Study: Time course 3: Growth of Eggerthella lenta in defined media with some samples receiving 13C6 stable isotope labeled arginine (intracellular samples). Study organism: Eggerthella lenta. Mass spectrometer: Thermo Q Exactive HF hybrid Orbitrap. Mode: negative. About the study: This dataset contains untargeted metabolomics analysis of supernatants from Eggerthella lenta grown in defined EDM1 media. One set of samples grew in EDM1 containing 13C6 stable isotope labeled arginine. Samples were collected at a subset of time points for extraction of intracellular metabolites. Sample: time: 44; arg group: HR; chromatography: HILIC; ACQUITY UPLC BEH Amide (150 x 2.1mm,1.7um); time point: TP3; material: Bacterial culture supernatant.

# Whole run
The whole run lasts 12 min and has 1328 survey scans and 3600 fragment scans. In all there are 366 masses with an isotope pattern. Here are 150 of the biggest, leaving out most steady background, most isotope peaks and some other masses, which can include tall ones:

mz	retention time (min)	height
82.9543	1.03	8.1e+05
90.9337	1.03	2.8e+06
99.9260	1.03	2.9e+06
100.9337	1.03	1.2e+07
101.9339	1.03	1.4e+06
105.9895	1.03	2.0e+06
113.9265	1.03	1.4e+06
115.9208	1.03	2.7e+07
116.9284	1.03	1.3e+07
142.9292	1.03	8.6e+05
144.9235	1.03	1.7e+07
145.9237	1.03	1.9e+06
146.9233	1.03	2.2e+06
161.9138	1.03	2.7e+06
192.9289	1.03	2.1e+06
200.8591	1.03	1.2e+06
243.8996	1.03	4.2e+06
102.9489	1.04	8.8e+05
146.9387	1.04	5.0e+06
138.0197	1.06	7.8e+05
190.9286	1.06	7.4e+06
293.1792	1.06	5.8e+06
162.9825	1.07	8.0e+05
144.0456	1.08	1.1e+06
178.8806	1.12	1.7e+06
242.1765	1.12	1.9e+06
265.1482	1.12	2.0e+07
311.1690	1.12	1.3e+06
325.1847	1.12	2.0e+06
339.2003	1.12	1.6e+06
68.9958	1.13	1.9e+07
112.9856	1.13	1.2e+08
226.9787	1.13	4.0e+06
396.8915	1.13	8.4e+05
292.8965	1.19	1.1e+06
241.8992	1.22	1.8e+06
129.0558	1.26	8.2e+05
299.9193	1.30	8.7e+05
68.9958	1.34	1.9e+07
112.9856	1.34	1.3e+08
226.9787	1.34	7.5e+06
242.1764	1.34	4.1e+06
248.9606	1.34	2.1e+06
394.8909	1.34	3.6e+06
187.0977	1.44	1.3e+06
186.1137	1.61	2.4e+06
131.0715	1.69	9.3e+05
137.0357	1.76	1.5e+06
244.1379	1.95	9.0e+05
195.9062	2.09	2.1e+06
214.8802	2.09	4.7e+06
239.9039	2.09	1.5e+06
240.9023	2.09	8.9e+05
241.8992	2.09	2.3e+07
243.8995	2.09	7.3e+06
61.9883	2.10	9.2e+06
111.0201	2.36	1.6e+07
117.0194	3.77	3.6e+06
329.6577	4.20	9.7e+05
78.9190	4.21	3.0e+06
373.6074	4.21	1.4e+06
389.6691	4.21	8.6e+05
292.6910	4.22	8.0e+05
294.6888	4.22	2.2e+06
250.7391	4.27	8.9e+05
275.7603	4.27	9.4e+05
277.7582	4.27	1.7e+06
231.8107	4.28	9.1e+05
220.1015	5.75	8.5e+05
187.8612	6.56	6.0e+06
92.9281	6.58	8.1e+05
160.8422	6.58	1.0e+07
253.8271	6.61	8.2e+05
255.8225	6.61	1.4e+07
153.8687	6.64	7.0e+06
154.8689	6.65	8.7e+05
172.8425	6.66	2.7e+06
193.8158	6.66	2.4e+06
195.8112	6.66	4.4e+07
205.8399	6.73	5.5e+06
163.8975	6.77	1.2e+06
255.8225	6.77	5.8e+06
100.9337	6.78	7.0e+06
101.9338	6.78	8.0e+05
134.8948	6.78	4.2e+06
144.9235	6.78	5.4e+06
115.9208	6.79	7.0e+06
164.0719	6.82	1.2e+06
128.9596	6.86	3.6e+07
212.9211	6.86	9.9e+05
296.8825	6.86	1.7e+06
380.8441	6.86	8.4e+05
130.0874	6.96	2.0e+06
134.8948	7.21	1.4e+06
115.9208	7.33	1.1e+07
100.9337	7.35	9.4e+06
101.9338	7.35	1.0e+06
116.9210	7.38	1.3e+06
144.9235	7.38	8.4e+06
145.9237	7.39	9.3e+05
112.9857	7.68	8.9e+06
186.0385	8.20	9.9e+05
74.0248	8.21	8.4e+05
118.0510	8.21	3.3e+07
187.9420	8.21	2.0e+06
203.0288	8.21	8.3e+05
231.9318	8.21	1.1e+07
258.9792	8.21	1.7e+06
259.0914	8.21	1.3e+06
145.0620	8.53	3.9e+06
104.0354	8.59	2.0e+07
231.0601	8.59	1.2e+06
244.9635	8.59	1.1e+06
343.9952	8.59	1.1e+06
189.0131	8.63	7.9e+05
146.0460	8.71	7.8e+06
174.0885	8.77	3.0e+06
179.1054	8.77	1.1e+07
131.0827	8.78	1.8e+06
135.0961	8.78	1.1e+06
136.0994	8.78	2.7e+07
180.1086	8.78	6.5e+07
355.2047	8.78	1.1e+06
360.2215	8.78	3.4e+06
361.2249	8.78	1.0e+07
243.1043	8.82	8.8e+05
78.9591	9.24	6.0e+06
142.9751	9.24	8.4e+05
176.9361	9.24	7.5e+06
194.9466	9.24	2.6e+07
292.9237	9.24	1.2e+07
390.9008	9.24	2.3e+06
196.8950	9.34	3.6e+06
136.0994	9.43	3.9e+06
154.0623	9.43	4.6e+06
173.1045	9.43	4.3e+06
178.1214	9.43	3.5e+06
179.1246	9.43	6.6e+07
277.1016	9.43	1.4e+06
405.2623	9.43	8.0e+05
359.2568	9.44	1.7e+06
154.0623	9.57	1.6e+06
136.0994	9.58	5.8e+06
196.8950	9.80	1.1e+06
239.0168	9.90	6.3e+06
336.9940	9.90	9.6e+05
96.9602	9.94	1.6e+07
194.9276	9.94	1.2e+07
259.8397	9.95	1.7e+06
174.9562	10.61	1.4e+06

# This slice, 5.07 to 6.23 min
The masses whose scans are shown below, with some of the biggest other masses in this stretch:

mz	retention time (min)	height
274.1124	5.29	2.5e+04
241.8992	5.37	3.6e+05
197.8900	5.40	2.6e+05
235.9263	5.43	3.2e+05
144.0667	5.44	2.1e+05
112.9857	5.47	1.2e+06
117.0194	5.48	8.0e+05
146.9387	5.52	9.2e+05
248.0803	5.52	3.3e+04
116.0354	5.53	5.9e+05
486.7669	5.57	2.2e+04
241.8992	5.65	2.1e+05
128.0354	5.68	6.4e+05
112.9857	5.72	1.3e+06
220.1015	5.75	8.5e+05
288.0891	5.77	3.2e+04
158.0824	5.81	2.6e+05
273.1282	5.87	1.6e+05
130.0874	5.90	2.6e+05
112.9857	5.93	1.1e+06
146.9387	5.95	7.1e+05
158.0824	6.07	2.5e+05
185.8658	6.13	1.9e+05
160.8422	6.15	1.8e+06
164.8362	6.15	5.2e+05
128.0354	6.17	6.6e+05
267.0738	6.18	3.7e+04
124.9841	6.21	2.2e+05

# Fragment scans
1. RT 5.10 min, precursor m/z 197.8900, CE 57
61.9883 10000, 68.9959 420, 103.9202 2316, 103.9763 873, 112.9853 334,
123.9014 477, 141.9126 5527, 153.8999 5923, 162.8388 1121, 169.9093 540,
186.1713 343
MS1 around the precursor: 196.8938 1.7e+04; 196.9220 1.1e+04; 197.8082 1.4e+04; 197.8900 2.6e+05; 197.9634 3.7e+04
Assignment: Reads as inorganic or metal-containing ion. Estimated probability 0.80.

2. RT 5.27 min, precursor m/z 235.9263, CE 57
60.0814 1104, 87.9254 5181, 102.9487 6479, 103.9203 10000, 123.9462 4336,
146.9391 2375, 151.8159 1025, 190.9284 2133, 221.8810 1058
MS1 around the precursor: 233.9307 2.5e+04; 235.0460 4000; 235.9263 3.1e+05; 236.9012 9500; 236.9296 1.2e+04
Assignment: Reads as inorganic or metal-containing ion. Estimated probability 0.80.

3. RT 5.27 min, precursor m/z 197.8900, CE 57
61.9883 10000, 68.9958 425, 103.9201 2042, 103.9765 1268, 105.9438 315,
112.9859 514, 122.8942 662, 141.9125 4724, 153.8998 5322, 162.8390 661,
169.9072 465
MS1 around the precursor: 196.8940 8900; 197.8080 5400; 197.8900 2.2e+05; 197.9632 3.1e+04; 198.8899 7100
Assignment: Reads as inorganic or metal-containing ion. Estimated probability 0.80.

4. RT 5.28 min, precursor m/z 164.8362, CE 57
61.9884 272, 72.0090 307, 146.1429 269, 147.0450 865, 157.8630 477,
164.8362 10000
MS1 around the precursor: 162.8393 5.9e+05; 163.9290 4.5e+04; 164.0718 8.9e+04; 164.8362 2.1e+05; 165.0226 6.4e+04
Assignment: Reads as inorganic or metal-containing ion. This scan alone may not settle the call. Estimated probability 0.78.

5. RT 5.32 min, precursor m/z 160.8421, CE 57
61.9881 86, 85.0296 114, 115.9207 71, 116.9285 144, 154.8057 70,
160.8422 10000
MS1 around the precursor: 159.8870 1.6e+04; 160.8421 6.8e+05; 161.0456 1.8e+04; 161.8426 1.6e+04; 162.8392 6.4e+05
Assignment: Reads as inorganic or metal-containing ion. Estimated probability 0.80.

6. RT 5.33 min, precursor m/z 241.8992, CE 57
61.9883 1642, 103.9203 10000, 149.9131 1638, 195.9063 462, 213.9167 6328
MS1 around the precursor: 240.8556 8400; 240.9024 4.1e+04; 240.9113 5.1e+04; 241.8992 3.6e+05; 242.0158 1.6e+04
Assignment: Reads as inorganic or metal-containing ion. Estimated probability 0.80.

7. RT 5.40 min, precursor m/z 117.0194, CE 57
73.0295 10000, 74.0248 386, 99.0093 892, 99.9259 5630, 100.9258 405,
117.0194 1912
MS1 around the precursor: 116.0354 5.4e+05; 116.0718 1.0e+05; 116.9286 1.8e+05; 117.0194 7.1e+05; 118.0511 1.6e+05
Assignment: [M-H]- of C4H6O4, probably Succinic acid, O=C(O)CCC(=O)O. Estimated probability 0.75.
Annotated peaks: 73.0295 C3H5O2- | 99.0093 C4H3O3- | 117.0194 C4H5O4- precursor
Ranked candidates for C4H6O4 [M-H]-: Succinic acid, O=C(O)CCC(=O)O: 0.75 | not listed: 0.25

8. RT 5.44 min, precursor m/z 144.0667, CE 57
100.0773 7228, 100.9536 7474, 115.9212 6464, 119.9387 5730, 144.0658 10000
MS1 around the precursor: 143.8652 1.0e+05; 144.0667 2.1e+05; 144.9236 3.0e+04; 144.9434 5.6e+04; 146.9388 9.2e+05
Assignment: Likely formula C6H11NO3 ([M-H]-, ion C6H10NO3-).

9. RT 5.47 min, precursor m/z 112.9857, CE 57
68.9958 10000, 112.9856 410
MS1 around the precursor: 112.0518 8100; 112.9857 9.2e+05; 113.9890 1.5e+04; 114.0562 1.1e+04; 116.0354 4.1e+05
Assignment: [M-H]- of C2HF3O2, probably Trifluoroacetic acid, O=C(O)C(F)(F)F. This scan alone may not settle the call. Estimated probability 0.76.
Annotated peaks: 68.9958 CF3- | 112.9856 C2F3O2- precursor
Ranked candidates for C2HF3O2 [M-H]-: Trifluoroacetic acid, O=C(O)C(F)(F)F: 0.76 | not listed: 0.24

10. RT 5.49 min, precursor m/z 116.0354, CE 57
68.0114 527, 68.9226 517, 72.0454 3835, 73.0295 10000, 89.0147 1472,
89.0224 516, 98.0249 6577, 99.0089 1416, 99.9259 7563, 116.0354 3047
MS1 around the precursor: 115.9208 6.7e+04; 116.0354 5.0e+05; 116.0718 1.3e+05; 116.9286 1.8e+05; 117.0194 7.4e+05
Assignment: Composition C4H6NO3-; not identified further. Estimated probability 1.00.
Annotated peaks: 72.0454 C3H6NO- | 73.0295 C3H5O2- | 98.0249 C4H4NO2- | 99.0089 C4H3O3- | 116.0354 C4H6NO3- precursor

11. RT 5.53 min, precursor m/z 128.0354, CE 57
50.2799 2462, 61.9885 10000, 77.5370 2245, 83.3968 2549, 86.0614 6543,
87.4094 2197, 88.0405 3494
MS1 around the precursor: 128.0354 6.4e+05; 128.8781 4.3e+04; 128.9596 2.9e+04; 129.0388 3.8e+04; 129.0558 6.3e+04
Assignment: Tentative composition C5H6NO3-. Much of the strong signal is not assigned to this ion.

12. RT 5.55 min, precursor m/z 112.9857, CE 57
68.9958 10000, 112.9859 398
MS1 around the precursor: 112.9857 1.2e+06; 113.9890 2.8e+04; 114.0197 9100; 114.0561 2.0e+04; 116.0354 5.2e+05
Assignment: [M-H]- of C2HF3O2; best candidate, uncertain: Trifluoroacetic acid, O=C(O)C(F)(F)F. This scan alone may not settle the call. Estimated probability 0.59.
Annotated peaks: 68.9958 CF3- | 112.9859 C2F3O2- precursor
Ranked candidates for C2HF3O2 [M-H]-: Trifluoroacetic acid, O=C(O)C(F)(F)F: 0.59 | 2,2-difluoro-2-hydroxyacetyl fluoride, O=C(F)C(O)(F)F: 0.06 | difluoromethyl carbonofluoridate, O=C(F)OC(F)F: 0.04 | not listed: 0.31

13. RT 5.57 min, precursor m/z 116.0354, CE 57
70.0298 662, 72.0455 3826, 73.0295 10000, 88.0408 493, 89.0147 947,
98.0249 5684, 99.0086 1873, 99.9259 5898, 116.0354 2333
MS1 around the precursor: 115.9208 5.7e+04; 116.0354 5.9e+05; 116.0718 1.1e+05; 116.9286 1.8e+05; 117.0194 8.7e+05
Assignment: Composition C4H6NO3-; not identified further. Estimated probability 1.00.
Annotated peaks: 70.0298 C3H4NO- | 72.0455 C3H6NO- | 73.0295 C3H5O2- | 88.0408 C3H6NO2- | 98.0249 C4H4NO2- | 99.0086 C4H3O3- | 116.0354 C4H6NO3- precursor

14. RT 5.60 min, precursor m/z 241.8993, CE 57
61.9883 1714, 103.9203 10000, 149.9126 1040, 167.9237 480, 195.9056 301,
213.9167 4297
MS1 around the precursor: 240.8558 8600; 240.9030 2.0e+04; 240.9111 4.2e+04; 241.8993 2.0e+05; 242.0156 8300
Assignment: Reads as inorganic or metal-containing ion. Estimated probability 0.80.

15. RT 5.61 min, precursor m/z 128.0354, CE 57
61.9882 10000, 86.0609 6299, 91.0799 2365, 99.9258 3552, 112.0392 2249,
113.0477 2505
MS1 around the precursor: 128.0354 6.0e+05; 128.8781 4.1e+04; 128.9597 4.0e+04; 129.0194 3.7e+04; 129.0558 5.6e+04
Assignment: Composition C5H6NO3-; not identified further. This scan alone may not settle the call. Much of the strong signal is not assigned to this ion.

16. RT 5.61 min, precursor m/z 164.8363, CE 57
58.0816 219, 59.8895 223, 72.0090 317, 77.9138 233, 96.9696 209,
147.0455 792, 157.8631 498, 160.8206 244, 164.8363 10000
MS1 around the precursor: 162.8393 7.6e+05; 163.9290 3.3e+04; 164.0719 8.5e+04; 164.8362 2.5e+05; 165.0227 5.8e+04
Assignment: Reads as inorganic or metal-containing ion. This scan alone may not settle the call. Estimated probability 0.78.

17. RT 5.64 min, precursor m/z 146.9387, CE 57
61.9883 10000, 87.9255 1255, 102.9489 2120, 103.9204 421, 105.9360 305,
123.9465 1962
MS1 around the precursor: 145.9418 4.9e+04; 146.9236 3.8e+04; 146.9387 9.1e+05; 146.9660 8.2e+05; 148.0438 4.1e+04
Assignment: Reads as inorganic or metal-containing ion. This scan alone may not settle the call. Estimated probability 0.78. The spectrum may be mixed.

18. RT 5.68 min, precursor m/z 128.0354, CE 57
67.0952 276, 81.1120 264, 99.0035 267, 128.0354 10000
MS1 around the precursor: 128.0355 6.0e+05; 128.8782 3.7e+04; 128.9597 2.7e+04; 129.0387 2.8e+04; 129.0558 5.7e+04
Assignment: Tentative composition C5H6NO3-.

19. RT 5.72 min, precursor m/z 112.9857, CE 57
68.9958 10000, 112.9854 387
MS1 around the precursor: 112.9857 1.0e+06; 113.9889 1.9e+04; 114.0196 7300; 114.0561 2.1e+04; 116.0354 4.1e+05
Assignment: [M-H]- of C2HF3O2, probably Trifluoroacetic acid, O=C(O)C(F)(F)F. This scan alone may not settle the call. Estimated probability 0.72.
Annotated peaks: 68.9958 CF3- | 112.9854 C2F3O2- precursor
Ranked candidates for C2HF3O2 [M-H]-: Trifluoroacetic acid, O=C(O)C(F)(F)F: 0.72 | not listed: 0.28

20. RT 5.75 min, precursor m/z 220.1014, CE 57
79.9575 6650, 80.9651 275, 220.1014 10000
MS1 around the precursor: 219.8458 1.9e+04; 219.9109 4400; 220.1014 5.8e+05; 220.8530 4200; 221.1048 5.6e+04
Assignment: Likely formula C9H19NO3S ([M-H]-, ion C9H18NO3S-). Estimated probability 0.97.
Annotated peaks: 80.9651 HO3S- | 220.1014 C9H18NO3S- precursor
Ranked candidates for C9H19NO3S [M-H]-: CAPS, O=S(=O)(O)CCCNC1CCCCC1: 0.46 | C[N+]1(CCCS(=O)(=O)[O-])CCCCC1: 0.07 | not listed: 0.47

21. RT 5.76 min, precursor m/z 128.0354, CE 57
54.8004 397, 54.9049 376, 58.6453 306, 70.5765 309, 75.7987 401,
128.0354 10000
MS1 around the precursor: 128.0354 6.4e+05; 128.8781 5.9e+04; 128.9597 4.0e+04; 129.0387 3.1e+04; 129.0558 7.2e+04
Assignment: Composition C5H6NO3-; not identified further. This scan alone may not settle the call.

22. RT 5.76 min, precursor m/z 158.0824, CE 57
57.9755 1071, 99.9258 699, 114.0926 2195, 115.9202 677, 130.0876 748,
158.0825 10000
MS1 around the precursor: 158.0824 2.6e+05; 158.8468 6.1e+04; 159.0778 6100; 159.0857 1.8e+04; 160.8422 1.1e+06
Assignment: Likely formula C7H13NO3 ([M-H]-, ion C7H12NO3-). Estimated probability 0.87.
Annotated peaks: 114.0926 C6H12NO- | 130.0876 C6H12NO2- | 158.0825 C7H12NO3- precursor
Ranked candidates for C7H13NO3 [M-H]-: 3-amino-5-methyl-2-oxohexanoic acid, CC(C)CC(N)C(=O)C(=O)O: 0.18 | 2-formamido-4-methylpentanoic acid, CC(C)CC(NC=O)C(=O)O: 0.07 | 2-(2-methylbutylamino)-2-oxoacetic acid, CCC(C)CNC(=O)C(=O)O: 0.06 | 3-amino-4-methyl-2-oxohexanoic acid, CCC(C)C(N)C(=O)C(=O)O: 0.04 | not listed: 0.65

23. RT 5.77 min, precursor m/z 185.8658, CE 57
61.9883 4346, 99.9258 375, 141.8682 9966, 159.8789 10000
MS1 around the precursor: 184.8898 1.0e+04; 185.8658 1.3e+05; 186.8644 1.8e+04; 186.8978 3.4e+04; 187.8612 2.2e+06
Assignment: Reads as inorganic or metal-containing ion. Estimated probability 0.80.

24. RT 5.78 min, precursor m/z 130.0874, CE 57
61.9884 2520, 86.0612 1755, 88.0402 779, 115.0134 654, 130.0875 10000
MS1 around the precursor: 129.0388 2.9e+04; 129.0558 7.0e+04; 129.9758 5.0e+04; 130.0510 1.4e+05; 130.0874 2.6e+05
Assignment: Composition C6H12NO2-; not identified further.

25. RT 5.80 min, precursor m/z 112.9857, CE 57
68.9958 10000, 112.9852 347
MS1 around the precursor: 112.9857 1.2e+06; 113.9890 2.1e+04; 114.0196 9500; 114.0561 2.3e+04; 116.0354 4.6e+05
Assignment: [M-H]- of C2HF3O2, probably Trifluoroacetic acid, O=C(O)C(F)(F)F. Estimated probability 0.76.
Annotated peaks: 68.9958 CF3- | 112.9852 C2F3O2- precursor
Ranked candidates for C2HF3O2 [M-H]-: Trifluoroacetic acid, O=C(O)C(F)(F)F: 0.76 | not listed: 0.24

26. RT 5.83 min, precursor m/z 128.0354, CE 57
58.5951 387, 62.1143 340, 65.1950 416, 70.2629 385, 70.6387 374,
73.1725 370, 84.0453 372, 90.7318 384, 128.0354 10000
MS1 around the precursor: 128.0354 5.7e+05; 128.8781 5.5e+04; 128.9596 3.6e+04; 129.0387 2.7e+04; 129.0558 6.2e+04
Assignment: Composition C5H6NO3-; not identified further. This scan alone may not settle the call.

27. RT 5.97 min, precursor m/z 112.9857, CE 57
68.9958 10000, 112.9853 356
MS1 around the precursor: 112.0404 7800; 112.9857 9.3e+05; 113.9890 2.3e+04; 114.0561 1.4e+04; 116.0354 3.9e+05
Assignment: [M-H]- of C2HF3O2; best candidate, uncertain: Trifluoroacetic acid, O=C(O)C(F)(F)F. This scan alone may not settle the call. Estimated probability 0.59.
Annotated peaks: 68.9958 CF3- | 112.9853 C2F3O2- precursor
Ranked candidates for C2HF3O2 [M-H]-: Trifluoroacetic acid, O=C(O)C(F)(F)F: 0.59 | 2,2-difluoro-2-hydroxyacetyl fluoride, O=C(F)C(O)(F)F: 0.06 | 3,3,4-trifluorodioxetane, FC1OOC1(F)F: 0.03 | not listed: 0.32

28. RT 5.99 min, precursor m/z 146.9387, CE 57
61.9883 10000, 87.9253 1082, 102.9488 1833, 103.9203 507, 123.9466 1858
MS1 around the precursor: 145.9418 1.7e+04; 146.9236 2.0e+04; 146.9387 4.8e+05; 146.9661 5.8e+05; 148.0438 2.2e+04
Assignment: Reads as inorganic or metal-containing ion. Estimated probability 0.80. The spectrum may be mixed.

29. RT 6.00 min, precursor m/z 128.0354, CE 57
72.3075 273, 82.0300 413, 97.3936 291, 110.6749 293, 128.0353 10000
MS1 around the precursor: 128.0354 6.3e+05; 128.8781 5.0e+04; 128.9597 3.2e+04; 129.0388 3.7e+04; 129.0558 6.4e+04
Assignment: Composition C5H6NO3-; not identified further. This scan alone may not settle the call.

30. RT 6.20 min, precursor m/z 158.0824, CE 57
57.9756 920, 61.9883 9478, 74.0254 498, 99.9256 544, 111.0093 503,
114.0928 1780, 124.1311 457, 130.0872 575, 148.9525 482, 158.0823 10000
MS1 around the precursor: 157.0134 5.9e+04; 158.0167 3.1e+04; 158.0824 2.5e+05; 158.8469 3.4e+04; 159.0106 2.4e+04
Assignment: Composition C7H12NO3-; not identified further. Estimated probability 1.00.
Annotated peaks: 74.0254 C2H4NO2- | 114.0928 C6H12NO- | 130.0872 C6H12NO2- | 158.0823 C7H12NO3- precursor

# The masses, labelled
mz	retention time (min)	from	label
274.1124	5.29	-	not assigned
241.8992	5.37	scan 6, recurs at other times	probably an inorganic or metal-containing ion (perhaps background, or a peak's tail)
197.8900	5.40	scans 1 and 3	probably an inorganic or metal-containing ion
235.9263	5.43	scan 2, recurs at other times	probably an inorganic or metal-containing ion (perhaps background, or a peak's tail)
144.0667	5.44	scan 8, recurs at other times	probably C6H11NO3 [M-H]- (perhaps background, or a peak's tail)
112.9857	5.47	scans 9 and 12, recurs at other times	likely Trifluoroacetic acid, C2HF3O2 [M-H]-, usually a lab contaminant (perhaps background, or a peak's tail)
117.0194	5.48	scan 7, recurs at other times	likely Succinic acid, C4H6O4 [M-H]- (perhaps background, or a peak's tail)
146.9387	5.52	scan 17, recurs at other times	probably an inorganic or metal-containing ion (perhaps background, or a peak's tail)
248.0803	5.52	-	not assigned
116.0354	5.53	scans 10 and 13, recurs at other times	C4H6NO3- (perhaps background, or a peak's tail)
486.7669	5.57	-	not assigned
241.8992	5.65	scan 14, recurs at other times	probably an inorganic or metal-containing ion (perhaps background, or a peak's tail)
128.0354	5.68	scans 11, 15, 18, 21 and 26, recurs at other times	tentatively C5H6NO3- (the spectrum may be mixed) (perhaps background, or a peak's tail)
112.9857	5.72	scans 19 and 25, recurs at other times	likely Trifluoroacetic acid, C2HF3O2 [M-H]-, usually a lab contaminant (perhaps background, or a peak's tail)
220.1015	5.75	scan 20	probably C9H19NO3S [M-H]-
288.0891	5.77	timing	probably [M-H+HCOONa]- of the molecule that gives 220.1015 (C9H19NO3S)
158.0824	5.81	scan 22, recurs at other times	probably C7H13NO3 [M-H]- (perhaps background, or a peak's tail)
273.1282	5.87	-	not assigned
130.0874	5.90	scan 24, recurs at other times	probably C6H12NO2- (perhaps background, or a peak's tail)
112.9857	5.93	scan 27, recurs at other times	tentatively Trifluoroacetic acid, C2HF3O2 [M-H]-, usually a lab contaminant (perhaps background, or a peak's tail)
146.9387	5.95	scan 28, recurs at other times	probably an inorganic or metal-containing ion (perhaps background, or a peak's tail)
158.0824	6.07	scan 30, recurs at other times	C7H12NO3- (perhaps background, or a peak's tail)
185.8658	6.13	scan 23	probably an inorganic or metal-containing ion
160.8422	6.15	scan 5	probably an inorganic or metal-containing ion
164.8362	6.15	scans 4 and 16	probably an inorganic or metal-containing ion
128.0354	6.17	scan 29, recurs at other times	probably C5H6NO3- (perhaps background, or a peak's tail)
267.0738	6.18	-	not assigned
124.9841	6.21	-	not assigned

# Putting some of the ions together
- At 5.75 min, 2 masses probably come from one molecule, C9H19NO3S: 220.1015 [M-H]- and 288.0891 [M-H+HCOONa]-.